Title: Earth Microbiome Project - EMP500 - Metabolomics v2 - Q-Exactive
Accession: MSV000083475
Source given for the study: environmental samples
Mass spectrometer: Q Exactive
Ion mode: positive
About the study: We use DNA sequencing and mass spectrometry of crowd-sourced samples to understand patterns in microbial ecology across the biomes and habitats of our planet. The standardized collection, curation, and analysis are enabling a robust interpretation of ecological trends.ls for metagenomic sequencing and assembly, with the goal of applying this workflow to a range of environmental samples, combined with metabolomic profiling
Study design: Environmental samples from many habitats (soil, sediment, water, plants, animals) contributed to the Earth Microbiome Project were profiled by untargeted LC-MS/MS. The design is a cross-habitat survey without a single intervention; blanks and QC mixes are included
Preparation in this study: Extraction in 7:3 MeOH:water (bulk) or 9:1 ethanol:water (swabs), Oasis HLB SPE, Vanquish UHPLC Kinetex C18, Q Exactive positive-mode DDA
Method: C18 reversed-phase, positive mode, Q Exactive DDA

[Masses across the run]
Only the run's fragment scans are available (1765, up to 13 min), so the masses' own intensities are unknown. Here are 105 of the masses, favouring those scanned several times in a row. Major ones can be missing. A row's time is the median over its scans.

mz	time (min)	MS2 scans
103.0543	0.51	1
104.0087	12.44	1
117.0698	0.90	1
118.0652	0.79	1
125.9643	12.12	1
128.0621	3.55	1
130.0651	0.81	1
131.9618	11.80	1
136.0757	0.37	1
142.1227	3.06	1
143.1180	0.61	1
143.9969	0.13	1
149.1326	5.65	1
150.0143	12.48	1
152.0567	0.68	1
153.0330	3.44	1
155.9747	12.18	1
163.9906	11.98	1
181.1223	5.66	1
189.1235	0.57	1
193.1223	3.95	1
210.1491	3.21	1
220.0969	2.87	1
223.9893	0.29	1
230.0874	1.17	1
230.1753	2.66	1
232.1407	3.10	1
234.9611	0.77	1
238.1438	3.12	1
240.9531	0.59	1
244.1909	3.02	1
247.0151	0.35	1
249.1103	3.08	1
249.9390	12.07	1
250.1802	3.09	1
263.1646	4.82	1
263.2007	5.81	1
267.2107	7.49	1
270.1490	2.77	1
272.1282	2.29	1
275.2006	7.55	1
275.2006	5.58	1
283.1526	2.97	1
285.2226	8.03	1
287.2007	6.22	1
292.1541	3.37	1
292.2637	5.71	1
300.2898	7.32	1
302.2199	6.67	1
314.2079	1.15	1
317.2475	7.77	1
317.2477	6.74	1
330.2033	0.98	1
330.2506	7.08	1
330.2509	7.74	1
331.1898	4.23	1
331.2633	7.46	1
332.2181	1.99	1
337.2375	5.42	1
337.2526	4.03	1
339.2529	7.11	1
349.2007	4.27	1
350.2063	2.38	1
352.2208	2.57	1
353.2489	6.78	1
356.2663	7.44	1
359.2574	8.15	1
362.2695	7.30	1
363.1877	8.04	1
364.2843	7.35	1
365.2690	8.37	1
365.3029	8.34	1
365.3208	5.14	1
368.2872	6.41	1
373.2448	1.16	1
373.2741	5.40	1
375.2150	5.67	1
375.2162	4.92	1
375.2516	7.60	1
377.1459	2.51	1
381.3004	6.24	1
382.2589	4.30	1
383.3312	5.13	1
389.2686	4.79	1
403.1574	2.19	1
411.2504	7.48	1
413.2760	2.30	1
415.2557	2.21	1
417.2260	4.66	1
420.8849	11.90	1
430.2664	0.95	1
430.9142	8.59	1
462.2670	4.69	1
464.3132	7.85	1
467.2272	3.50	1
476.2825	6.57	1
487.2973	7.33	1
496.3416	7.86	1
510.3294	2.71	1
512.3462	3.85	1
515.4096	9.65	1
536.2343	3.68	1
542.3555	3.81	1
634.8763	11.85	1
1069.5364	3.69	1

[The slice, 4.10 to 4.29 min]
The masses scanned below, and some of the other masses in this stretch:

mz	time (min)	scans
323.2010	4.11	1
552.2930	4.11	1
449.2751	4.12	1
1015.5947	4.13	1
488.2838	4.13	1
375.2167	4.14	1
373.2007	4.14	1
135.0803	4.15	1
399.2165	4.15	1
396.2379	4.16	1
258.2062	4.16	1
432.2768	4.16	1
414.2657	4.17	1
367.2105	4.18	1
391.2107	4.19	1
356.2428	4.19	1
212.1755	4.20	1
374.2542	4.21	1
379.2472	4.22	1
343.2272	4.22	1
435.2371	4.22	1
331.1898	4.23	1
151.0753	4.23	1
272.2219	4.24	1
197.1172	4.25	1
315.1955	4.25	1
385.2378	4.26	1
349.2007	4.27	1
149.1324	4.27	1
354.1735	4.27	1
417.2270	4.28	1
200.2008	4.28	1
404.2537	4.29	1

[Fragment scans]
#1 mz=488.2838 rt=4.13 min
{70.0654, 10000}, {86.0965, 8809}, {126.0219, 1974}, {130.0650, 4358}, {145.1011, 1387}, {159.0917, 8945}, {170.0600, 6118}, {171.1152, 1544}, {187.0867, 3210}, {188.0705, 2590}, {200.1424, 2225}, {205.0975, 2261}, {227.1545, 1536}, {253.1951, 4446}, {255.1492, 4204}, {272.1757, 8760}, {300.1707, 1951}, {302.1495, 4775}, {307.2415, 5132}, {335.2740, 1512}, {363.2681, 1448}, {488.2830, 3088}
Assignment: By mass alone: 159.0917 C10H11N2+, 145.1011 C11H13+, 130.0650 C9H8N+, 86.0965 C5H12N+, 70.0654 C4H8N+. Possible markers: 159.0917 (tryptophan immonium), 130.0650 (indole methylene), 86.0965 (leucine or isoleucine immonium).

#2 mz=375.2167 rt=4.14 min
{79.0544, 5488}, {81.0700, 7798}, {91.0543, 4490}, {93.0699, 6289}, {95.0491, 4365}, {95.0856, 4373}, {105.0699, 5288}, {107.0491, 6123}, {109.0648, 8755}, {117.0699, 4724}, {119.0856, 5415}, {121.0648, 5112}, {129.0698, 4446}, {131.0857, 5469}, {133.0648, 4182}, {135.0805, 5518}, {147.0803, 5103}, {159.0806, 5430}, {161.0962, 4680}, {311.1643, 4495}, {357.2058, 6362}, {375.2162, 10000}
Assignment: Ion C22H31O5+, likely [M+H]+ of C22H30O5; structure open. Estimated probability 0.75.
Annotated peaks:
- 79.0544: C6H7+
- 81.0700: C6H9+
- 91.0543: C7H7+
- 93.0699: C7H9+
- 95.0491: C6H7O+
- 95.0856: C7H11+
- 105.0699: C8H9+
- 107.0491: C7H7O+
- 109.0648: C7H9O+
- 117.0699: C9H9+
- 119.0856: C9H11+
- 121.0648: C8H9O+
- 129.0698: C10H9+
- 133.0648: C9H9O+
- 135.0805: C9H11O+
- 147.0803: C10H11O+
- 159.0806: C11H11O+
- 161.0962: C11H13O+
- 311.1643: C20H23O3+
- 357.2058: C22H29O4+ (H2O lost)
- 375.2162: precursor

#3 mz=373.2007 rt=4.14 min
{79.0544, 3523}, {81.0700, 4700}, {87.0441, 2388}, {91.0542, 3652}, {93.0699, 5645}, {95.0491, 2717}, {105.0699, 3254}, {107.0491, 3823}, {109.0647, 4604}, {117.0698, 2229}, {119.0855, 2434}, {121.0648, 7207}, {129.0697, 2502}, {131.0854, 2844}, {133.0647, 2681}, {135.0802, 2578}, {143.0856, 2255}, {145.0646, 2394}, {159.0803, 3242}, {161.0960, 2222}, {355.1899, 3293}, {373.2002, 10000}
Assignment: Losses from the precursor: H2O to 355.1899. By mass alone: 143.0856 C11H11+, 135.0802 C9H11O+, 129.0697 C10H9+, 121.0648 C8H9O+, 119.0855 C9H11+, 117.0698 C9H9+, 109.0647 C7H9O+, 107.0491 C7H7O+, 105.0699 C8H9+, 95.0491 C6H7O+, 93.0699 C7H9+, 91.0542 C7H7+, 87.0441 C4H7O2+, 81.0700 C6H9+, 79.0544 C6H7+. Possible markers: 91.0542 (benzyl or tropylium).

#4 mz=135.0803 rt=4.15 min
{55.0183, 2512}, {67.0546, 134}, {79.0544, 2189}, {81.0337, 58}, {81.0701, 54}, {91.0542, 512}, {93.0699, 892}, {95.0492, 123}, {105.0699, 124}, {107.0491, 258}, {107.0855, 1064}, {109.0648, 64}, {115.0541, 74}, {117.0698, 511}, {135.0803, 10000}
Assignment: Ion formula C9H11O+; adduct and structure open. Estimated probability 0.99.
Annotated peaks:
- 55.0183: C3H3O+ (C6H8 lost)
- 67.0546: C5H7+ (C4H4O lost)
- 79.0544: C6H7+ (C3H4O lost)
- 91.0542: C7H7+ (C2H4O lost)
- 93.0699: C7H9+ (C2H2O lost)
- 95.0492: C6H7O+ (C3H4 lost)
- 105.0699: C8H9+ (CH2O lost)
- 107.0491: C7H7O+ (C2H4 lost)
- 107.0855: C8H11+ (CO lost)
- 117.0698: C9H9+ (H2O lost)
- 135.0803: precursor

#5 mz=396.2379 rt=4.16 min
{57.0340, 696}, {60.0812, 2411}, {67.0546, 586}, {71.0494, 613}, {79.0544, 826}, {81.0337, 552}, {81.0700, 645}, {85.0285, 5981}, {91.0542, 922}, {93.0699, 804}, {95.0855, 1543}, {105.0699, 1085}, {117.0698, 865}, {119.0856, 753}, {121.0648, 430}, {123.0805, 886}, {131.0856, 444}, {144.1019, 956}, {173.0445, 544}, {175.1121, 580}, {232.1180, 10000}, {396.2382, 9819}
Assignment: acylcarnitine; CAR 14:4;O2; C21H33NO6; [M+H]+. Only the carbons, unsaturation and extra oxygens of the chain are known.
Annotated peaks:
- 57.0340: C3H5O+
- 60.0812: C3H10N+
- 67.0546: C5H7+
- 71.0494: C4H7O+
- 79.0544: C6H7+
- 81.0337: C5H5O+
- 81.0700: C6H9+
- 85.0285: C4H5O2+
- 91.0542: C7H7+
- 93.0699: C7H9+
- 95.0855: C7H11+
- 105.0699: C8H9+
- 117.0698: C9H9+
- 119.0856: C9H11+
- 121.0648: C8H9O+
- 123.0805: C8H11O+
- 144.1019: C7H14NO2+
- 173.0445: C7H9O5+
- 175.1121: C12H15O+
- 232.1180: C10H18NO5+ (C11H16O lost)
- 396.2382: precursor

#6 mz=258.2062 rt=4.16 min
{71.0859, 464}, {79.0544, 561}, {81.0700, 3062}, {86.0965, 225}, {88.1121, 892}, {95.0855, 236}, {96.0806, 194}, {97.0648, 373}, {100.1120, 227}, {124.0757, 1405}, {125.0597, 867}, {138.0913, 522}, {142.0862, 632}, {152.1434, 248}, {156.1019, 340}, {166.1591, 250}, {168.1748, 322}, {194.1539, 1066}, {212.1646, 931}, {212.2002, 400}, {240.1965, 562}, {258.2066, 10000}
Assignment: Ion C14H28NO3+, likely [M+H]+ of C14H27NO3; structure open. Estimated probability 0.86.
Annotated peaks:
- 71.0859: C5H11+ (C9H17NO3 lost)
- 79.0544: C6H7+
- 81.0700: C6H9+ (C8H19NO3 lost)
- 86.0965: C5H12N+ (C9H16O3 lost)
- 88.1121: C5H14N+ (C9H14O3 lost)
- 95.0855: C7H11+ (C7H17NO3 lost)
- 96.0806: C6H10N+ (C8H18O3 lost)
- 97.0648: C6H9O+ (C8H19NO2 lost)
- 100.1120: C6H14N+ (C8H14O3 lost)
- 124.0757: C7H10NO+
- 125.0597: C7H9O2+
- 138.0913: C8H12NO+
- 142.0862: C7H12NO2+ (C7H16O lost)
- 152.1434: C10H18N+ (C4H10O3 lost)
- 156.1019: C8H14NO2+ (C6H14O lost)
- 166.1591: C11H20N+ (C3H8O3 lost)
- 168.1748: C11H22N+ (C3H6O3 lost)
- 194.1539: C12H20NO+
- 212.1646: C12H22NO2+ (C2H6O lost)
- 212.2002: C13H26NO+ (CH2O2 lost)
- 240.1965: C14H26NO2+ (H2O lost)
- 258.2066: precursor

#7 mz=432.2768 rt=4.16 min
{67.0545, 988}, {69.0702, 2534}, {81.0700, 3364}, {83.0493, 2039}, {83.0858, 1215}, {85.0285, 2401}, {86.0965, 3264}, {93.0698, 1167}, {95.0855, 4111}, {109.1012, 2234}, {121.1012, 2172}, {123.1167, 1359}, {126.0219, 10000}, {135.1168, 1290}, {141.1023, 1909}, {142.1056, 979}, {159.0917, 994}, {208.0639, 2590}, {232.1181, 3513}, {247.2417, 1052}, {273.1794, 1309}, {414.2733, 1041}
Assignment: Ion C22H42NO5S+, likely [M+H]+ of C22H41NO5S; structure open. Estimated probability 0.77.
Annotated peaks:
- 67.0545: C5H7+
- 69.0702: C5H9+
- 81.0700: C6H9+
- 83.0493: C5H7O+
- 83.0858: C6H11+
- 85.0285: C4H5O2+
- 86.0965: C5H12N+
- 93.0698: C7H9+
- 95.0855: C7H11+
- 109.1012: C8H13+
- 121.1012: C9H13+
- 123.1167: C9H15+
- 126.0219: C2H8NO3S+
- 135.1168: C10H15+
- 208.0639: C7H14NO4S+
- 232.1181: C10H18NO5+
- 247.2417: C18H31+ (C4H11NO5S lost)

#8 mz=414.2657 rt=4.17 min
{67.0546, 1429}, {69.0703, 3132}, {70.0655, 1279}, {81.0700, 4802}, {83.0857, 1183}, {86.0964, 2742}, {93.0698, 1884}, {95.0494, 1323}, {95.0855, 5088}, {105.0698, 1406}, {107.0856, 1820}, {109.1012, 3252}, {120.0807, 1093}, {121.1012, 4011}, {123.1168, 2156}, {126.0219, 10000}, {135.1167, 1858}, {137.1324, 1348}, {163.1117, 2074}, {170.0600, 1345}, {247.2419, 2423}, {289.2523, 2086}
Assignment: Elutes with scan 7, and together they fit one molecule, C22H41NO5S, as [M+H]+ there and [M+H-H2O]+ here. From this scan alone: Tentatively the lipid FA 20:3 amide of taurine (C22H39NO4S, [M+H]+). Estimated probability 0.90.
Annotated peaks:
- 67.0546: C5H7+
- 69.0703: C5H9+
- 70.0655: C4H8N+
- 81.0700: C6H9+
- 83.0857: C6H11+
- 86.0964: C5H12N+
- 93.0698: C7H9+
- 95.0494: C6H7O+
- 95.0855: C7H11+
- 105.0698: C8H9+
- 107.0856: C8H11+
- 109.1012: C8H13+
- 120.0807: C8H10N+
- 121.1012: C9H13+
- 123.1168: C9H15+
- 126.0219: C2H8NO3S+
- 135.1167: C10H15+
- 137.1324: C10H17+
- 163.1117: C11H15O+
- 170.0600: C11H8NO+
- 247.2419: C18H31+ (C4H9NO4S lost)
- 289.2523: C20H33O+ (C2H7NO3S lost)

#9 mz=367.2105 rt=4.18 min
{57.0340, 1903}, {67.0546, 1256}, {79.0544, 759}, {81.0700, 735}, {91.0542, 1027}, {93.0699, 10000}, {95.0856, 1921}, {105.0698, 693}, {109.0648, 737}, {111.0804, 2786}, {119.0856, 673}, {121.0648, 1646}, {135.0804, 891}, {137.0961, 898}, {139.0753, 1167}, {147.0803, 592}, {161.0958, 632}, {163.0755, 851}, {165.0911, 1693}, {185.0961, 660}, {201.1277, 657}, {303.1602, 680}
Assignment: Tentative composition C20H31O6+. Estimated probability 0.80.
Annotated peaks:
- 57.0340: C3H5O+
- 67.0546: C5H7+
- 79.0544: C6H7+
- 81.0700: C6H9+
- 91.0542: C7H7+
- 93.0699: C7H9+
- 95.0856: C7H11+
- 105.0698: C8H9+
- 109.0648: C7H9O+
- 111.0804: C7H11O+
- 119.0856: C9H11+
- 121.0648: C8H9O+
- 135.0804: C9H11O+
- 137.0961: C9H13O+
- 139.0753: C8H11O2+
- 147.0803: C10H11O+
- 161.0958: C11H13O+
- 163.0755: C10H11O2+
- 165.0911: C10H13O2+
- 185.0961: C13H13O+
- 201.1277: C14H17O+ (C6H14O5 lost)
- 303.1602: C18H23O4+

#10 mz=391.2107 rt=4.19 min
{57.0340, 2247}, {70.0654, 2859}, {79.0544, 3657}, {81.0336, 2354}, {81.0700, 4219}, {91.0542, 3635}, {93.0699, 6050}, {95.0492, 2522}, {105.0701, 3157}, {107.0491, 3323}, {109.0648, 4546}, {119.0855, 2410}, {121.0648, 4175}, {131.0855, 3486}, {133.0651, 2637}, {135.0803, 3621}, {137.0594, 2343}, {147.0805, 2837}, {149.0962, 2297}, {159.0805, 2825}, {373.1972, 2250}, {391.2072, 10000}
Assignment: By mass alone: 149.0962 C10H13O+, 135.0803 C9H11O+, 121.0648 C8H9O+, 119.0855 C9H11+, 109.0648 C7H9O+, 107.0491 C7H7O+, 105.0701 C8H9+, 95.0492 C6H7O+, 93.0699 C7H9+, 91.0542 C7H7+, 81.0700 C6H9+, 81.0336 C5H5O+, 79.0544 C6H7+, 70.0654 C4H8N+, 57.0340 C3H5O+. Possible markers: 91.0542 (benzyl or tropylium), 70.0654 (proline immonium).

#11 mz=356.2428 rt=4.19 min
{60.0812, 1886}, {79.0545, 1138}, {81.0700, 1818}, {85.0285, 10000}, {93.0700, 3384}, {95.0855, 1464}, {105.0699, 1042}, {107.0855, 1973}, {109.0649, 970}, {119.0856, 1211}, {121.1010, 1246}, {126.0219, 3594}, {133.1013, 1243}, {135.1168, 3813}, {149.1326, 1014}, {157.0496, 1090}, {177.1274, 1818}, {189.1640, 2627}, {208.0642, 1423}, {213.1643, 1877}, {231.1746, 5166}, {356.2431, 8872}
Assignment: Lipid: CAR 12:2;O (C19H33NO5, [M+H]+).
Annotated peaks:
- 60.0812: C3H10N+
- 79.0545: C6H7+
- 81.0700: C6H9+
- 85.0285: C4H5O2+
- 93.0700: C7H9+
- 95.0855: C7H11+
- 105.0699: C8H9+
- 107.0855: C8H11+
- 109.0649: C7H9O+
- 119.0856: C9H11+
- 121.1010: C9H13+
- 135.1168: C10H15+
- 149.1326: C11H17+
- 157.0496: C7H9O4+ (C12H25NO lost)
- 177.1274: C12H17O+ (C7H17NO4 lost)
- 189.1640: C14H21+ (C5H13NO5 lost)
- 213.1643: C16H21+
- 231.1746: C16H23O+
- 356.2431: precursor

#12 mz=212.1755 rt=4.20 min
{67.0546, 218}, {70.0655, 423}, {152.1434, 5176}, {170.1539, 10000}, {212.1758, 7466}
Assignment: Ion C11H22N3O+, likely [M+H]+ of C11H21N3O; structure open. Estimated probability 0.82.
Annotated peaks:
- 70.0655: C4H8N+ (C7H14N2O lost)
- 152.1434: C10H18N+ (CH4N2O lost)
- 170.1539: C10H20NO+ (CH2N2 lost)
- 212.1758: precursor

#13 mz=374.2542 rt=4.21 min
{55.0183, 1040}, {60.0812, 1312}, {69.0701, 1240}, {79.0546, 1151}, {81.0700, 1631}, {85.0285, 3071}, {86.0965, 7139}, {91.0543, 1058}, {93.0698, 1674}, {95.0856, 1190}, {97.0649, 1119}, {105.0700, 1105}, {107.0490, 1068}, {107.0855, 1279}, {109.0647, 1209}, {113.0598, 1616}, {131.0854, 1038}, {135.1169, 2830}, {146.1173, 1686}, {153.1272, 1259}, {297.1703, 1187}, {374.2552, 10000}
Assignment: [M+H]+ of CAR 12:1;O2, C19H35NO6 (rule-based lipid annotation).
Annotated peaks:
- 55.0183: C3H3O+
- 60.0812: C3H10N+
- 69.0701: C5H9+
- 79.0546: C6H7+
- 81.0700: C6H9+
- 85.0285: C4H5O2+
- 86.0965: C5H12N+
- 91.0543: C7H7+
- 93.0698: C7H9+
- 95.0856: C7H11+
- 97.0649: C6H9O+
- 105.0700: C8H9+
- 107.0490: C7H7O+
- 107.0855: C8H11+
- 109.0647: C7H9O+
- 113.0598: C6H9O2+
- 135.1169: C10H15+
- 146.1173: C7H16NO2+
- 153.1272: C10H17O+
- 297.1703: C16H25O5+
- 374.2552: precursor

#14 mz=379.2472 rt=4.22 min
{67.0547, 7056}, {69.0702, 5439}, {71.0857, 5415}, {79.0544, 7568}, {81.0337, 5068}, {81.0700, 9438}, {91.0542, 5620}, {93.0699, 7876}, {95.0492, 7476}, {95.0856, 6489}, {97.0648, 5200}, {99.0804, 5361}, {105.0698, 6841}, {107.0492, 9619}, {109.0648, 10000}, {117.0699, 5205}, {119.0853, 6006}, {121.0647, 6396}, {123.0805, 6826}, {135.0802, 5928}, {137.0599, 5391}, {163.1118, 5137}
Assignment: Ion C22H35O5+, likely [M+H]+ of C22H34O5; structure open. Estimated probability 0.81.
Annotated peaks:
- 67.0547: C5H7+
- 69.0702: C5H9+
- 71.0857: C5H11+
- 79.0544: C6H7+
- 81.0337: C5H5O+
- 81.0700: C6H9+
- 91.0542: C7H7+
- 93.0699: C7H9+
- 95.0492: C6H7O+
- 95.0856: C7H11+
- 97.0648: C6H9O+
- 99.0804: C6H11O+
- 105.0698: C8H9+
- 107.0492: C7H7O+
- 109.0648: C7H9O+
- 117.0699: C9H9+
- 119.0853: C9H11+
- 121.0647: C8H9O+
- 123.0805: C8H11O+
- 135.0802: C9H11O+
- 137.0599: C8H9O2+
- 163.1118: C11H15O+

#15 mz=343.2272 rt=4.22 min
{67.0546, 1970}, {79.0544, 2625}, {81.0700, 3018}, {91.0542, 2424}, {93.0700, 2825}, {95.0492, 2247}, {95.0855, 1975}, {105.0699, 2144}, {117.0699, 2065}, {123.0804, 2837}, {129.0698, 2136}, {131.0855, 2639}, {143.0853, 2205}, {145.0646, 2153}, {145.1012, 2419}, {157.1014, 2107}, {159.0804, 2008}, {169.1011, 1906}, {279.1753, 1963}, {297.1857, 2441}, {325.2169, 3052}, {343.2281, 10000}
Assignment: Ion formula C22H31O3+; adduct and structure open. Estimated probability 1.00.
Annotated peaks:
- 67.0546: C5H7+
- 79.0544: C6H7+
- 81.0700: C6H9+
- 91.0542: C7H7+
- 93.0700: C7H9+
- 95.0492: C6H7O+
- 95.0855: C7H11+
- 105.0699: C8H9+
- 117.0699: C9H9+
- 123.0804: C8H11O+
- 129.0698: C10H9+
- 143.0853: C11H11+
- 145.0646: C10H9O+ (C12H22O2 lost)
- 145.1012: C11H13+ (C11H18O3 lost)
- 157.1014: C12H13+ (C10H18O3 lost)
- 159.0804: C11H11O+ (C11H20O2 lost)
- 169.1011: C13H13+ (C9H18O3 lost)
- 279.1753: C20H23O+
- 297.1857: C20H25O2+ (C2H6O lost)
- 325.2169: C22H29O2+ (H2O lost)
- 343.2281: precursor

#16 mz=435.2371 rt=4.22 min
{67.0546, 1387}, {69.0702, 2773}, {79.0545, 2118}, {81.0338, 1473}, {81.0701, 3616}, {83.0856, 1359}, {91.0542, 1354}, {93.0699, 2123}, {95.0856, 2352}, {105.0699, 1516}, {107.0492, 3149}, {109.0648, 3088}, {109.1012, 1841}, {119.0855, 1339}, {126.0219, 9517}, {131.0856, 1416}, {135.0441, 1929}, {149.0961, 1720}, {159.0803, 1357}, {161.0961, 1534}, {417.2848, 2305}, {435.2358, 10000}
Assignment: By mass alone: 149.0961 C10H13O+, 119.0855 C9H11+, 109.1012 C8H13+, 109.0648 C7H9O+, 107.0492 C7H7O+, 105.0699 C8H9+, 95.0856 C7H11+, 93.0699 C7H9+, 91.0542 C7H7+, 83.0856 C6H11+, 81.0701 C6H9+, 81.0338 C5H5O+, 79.0545 C6H7+, 69.0702 C5H9+, 67.0546 C5H7+.

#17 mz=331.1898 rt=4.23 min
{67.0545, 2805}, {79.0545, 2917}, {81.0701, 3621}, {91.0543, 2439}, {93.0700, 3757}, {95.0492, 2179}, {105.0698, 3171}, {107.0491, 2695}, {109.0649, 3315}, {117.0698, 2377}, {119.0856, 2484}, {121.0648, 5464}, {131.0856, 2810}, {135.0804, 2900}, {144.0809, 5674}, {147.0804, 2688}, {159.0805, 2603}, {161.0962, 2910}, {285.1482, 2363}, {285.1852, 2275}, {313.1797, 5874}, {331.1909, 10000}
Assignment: Ion formula C20H27O4+; adduct and structure open. Estimated probability 0.98.
Annotated peaks:
- 67.0545: C5H7+
- 79.0545: C6H7+
- 81.0701: C6H9+
- 91.0543: C7H7+
- 93.0700: C7H9+
- 95.0492: C6H7O+
- 105.0698: C8H9+
- 107.0491: C7H7O+
- 109.0649: C7H9O+
- 117.0698: C9H9+
- 119.0856: C9H11+
- 121.0648: C8H9O+
- 135.0804: C9H11O+ (C11H16O3 lost)
- 147.0804: C10H11O+ (C10H16O3 lost)
- 159.0805: C11H11O+ (C9H16O3 lost)
- 161.0962: C11H13O+ (C9H14O3 lost)
- 285.1482: C18H21O3+ (C2H6O lost)
- 285.1852: C19H25O2+ (CH2O2 lost)
- 313.1797: C20H25O3+ (H2O lost)
- 331.1909: precursor

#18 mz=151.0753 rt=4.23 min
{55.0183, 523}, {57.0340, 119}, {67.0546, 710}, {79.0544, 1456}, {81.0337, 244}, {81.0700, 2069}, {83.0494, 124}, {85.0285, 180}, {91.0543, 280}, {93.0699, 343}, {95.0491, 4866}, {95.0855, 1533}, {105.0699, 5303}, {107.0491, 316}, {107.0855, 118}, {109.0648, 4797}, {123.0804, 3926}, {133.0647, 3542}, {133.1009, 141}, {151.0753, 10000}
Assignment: Ion formula C9H11O2+; adduct and structure open. Estimated probability 1.00.
Annotated peaks:
- 55.0183: C3H3O+ (C6H8O lost)
- 67.0546: C5H7+ (C4H4O2 lost)
- 79.0544: C6H7+ (C3H4O2 lost)
- 81.0337: C5H5O+ (C4H6O lost)
- 81.0700: C6H9+ (C3H2O2 lost)
- 91.0543: C7H7+ (C2H4O2 lost)
- 93.0699: C7H9+ (C2H2O2 lost)
- 95.0491: C6H7O+ (C3H4O lost)
- 95.0855: C7H11+ (C2O2 lost)
- 105.0699: C8H9+ (CH2O2 lost)
- 107.0491: C7H7O+ (C2H4O lost)
- 109.0648: C7H9O+ (C2H2O lost)
- 123.0804: C8H11O+ (CO lost)
- 133.0647: C9H9O+ (H2O lost)
- 151.0753: precursor

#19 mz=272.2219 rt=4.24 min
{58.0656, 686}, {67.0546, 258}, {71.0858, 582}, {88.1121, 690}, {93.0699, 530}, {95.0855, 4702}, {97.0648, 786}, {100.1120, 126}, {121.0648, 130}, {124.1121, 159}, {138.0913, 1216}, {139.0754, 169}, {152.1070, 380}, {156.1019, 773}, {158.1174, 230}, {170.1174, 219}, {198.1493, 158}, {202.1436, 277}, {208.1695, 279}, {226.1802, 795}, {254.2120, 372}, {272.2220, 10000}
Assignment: Ion C15H30NO3+, likely [M+H]+ of C15H29NO3; structure open. Estimated probability 0.94.
Annotated peaks:
- 58.0656: C3H8N+
- 67.0546: C5H7+
- 71.0858: C5H11+
- 88.1121: C5H14N+ (C10H16O3 lost)
- 93.0699: C7H9+
- 95.0855: C7H11+ (C8H19NO3 lost)
- 97.0648: C6H9O+ (C9H21NO2 lost)
- 138.0913: C8H12NO+
- 156.1019: C8H14NO2+ (C7H16O lost)
- 158.1174: C8H16NO2+ (C7H14O lost)
- 170.1174: C9H16NO2+ (C6H14O lost)
- 202.1436: C10H20NO3+ (C5H10 lost)
- 208.1695: C13H22NO+
- 226.1802: C13H24NO2+ (C2H6O lost)
- 254.2120: C15H28NO2+ (H2O lost)
- 272.2220: precursor

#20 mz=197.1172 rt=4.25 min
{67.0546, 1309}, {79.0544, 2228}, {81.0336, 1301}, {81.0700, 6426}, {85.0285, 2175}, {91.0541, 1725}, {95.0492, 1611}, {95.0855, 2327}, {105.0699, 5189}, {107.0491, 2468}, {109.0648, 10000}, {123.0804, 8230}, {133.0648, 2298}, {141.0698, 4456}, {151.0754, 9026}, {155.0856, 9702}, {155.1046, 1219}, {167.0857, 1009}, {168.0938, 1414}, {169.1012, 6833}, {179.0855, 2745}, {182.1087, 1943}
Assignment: Ion formula C11H17O3+; adduct and structure open. Estimated probability 0.99.
Annotated peaks:
- 67.0546: C5H7+ (C6H10O3 lost)
- 79.0544: C6H7+ (C5H10O3 lost)
- 81.0336: C5H5O+ (C6H12O2 lost)
- 81.0700: C6H9+ (C5H8O3 lost)
- 85.0285: C4H5O2+ (C7H12O lost)
- 91.0541: C7H7+ (C4H10O3 lost)
- 95.0492: C6H7O+ (C5H10O2 lost)
- 95.0855: C7H11+ (C4H6O3 lost)
- 105.0699: C8H9+ (C3H8O3 lost)
- 107.0491: C7H7O+ (C4H10O2 lost)
- 109.0648: C7H9O+ (C4H8O2 lost)
- 123.0804: C8H11O+ (C3H6O2 lost)
- 133.0648: C9H9O+
- 151.0754: C9H11O2+ (C2H6O lost)

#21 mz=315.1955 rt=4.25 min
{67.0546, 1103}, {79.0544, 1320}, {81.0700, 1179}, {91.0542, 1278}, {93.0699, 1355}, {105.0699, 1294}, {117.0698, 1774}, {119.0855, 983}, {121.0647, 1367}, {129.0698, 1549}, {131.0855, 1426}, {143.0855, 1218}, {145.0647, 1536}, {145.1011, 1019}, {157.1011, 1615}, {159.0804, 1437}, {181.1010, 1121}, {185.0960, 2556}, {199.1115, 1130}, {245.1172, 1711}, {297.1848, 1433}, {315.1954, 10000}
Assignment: Ion formula C20H27O3+; adduct and structure open. Estimated probability 1.00.
Annotated peaks:
- 67.0546: C5H7+
- 79.0544: C6H7+
- 81.0700: C6H9+
- 91.0542: C7H7+
- 93.0699: C7H9+
- 105.0699: C8H9+
- 117.0698: C9H9+ (C11H18O3 lost)
- 119.0855: C9H11+ (C11H16O3 lost)
- 121.0647: C8H9O+ (C12H18O2 lost)
- 129.0698: C10H9+ (C10H18O3 lost)
- 143.0855: C11H11+ (C9H16O3 lost)
- 145.0647: C10H9O+ (C10H18O2 lost)
- 145.1011: C11H13+ (C9H14O3 lost)
- 157.1011: C12H13+ (C8H14O3 lost)
- 159.0804: C11H11O+ (C9H16O2 lost)
- 181.1010: C14H13+ (C6H14O3 lost)
- 185.0960: C13H13O+ (C7H14O2 lost)
- 199.1115: C14H15O+ (C6H12O2 lost)
- 245.1172: C15H17O3+ (C5H10 lost)
- 297.1848: C20H25O2+ (H2O lost)
- 315.1954: precursor

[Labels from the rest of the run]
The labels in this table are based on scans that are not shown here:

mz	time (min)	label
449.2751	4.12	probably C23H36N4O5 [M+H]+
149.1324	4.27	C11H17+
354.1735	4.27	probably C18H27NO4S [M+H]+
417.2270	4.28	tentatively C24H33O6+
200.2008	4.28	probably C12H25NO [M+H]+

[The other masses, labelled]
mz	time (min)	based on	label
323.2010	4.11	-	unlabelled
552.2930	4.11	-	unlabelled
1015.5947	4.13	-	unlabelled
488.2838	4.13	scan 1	unlabelled
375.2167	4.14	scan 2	probably C22H30O5 [M+H]+
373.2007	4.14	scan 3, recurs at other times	unlabelled (perhaps background, or a peak's tail)
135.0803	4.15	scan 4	C9H11O+
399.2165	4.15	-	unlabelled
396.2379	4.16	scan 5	CAR 14:4;O2, C21H33NO6 [M+H]+
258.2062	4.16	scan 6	probably C14H27NO3 [M+H]+
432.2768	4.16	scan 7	probably C22H41NO5S [M+H]+
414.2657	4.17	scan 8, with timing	tentatively FA 20:3 amide of taurine, C22H39NO4S [M+H]+, though it may just be [M+H-H2O]+ of the molecule that gives 432.2768 (C22H41NO5S)
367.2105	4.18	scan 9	tentatively C20H31O6+
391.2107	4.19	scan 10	unlabelled
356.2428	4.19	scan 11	CAR 12:2;O, C19H33NO5 [M+H]+
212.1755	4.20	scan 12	probably C11H21N3O [M+H]+
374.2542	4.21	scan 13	CAR 12:1;O2, C19H35NO6 [M+H]+
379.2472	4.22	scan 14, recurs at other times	probably C22H34O5 [M+H]+ (perhaps background, or a peak's tail)
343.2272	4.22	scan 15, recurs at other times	C22H31O3+ (perhaps background, or a peak's tail)
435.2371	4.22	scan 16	unlabelled
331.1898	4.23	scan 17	C20H27O4+
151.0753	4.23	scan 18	C9H11O2+
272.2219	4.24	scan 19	probably C15H29NO3 [M+H]+
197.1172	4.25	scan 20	C11H17O3+
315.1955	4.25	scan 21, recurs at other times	C20H27O3+ (perhaps background, or a peak's tail)
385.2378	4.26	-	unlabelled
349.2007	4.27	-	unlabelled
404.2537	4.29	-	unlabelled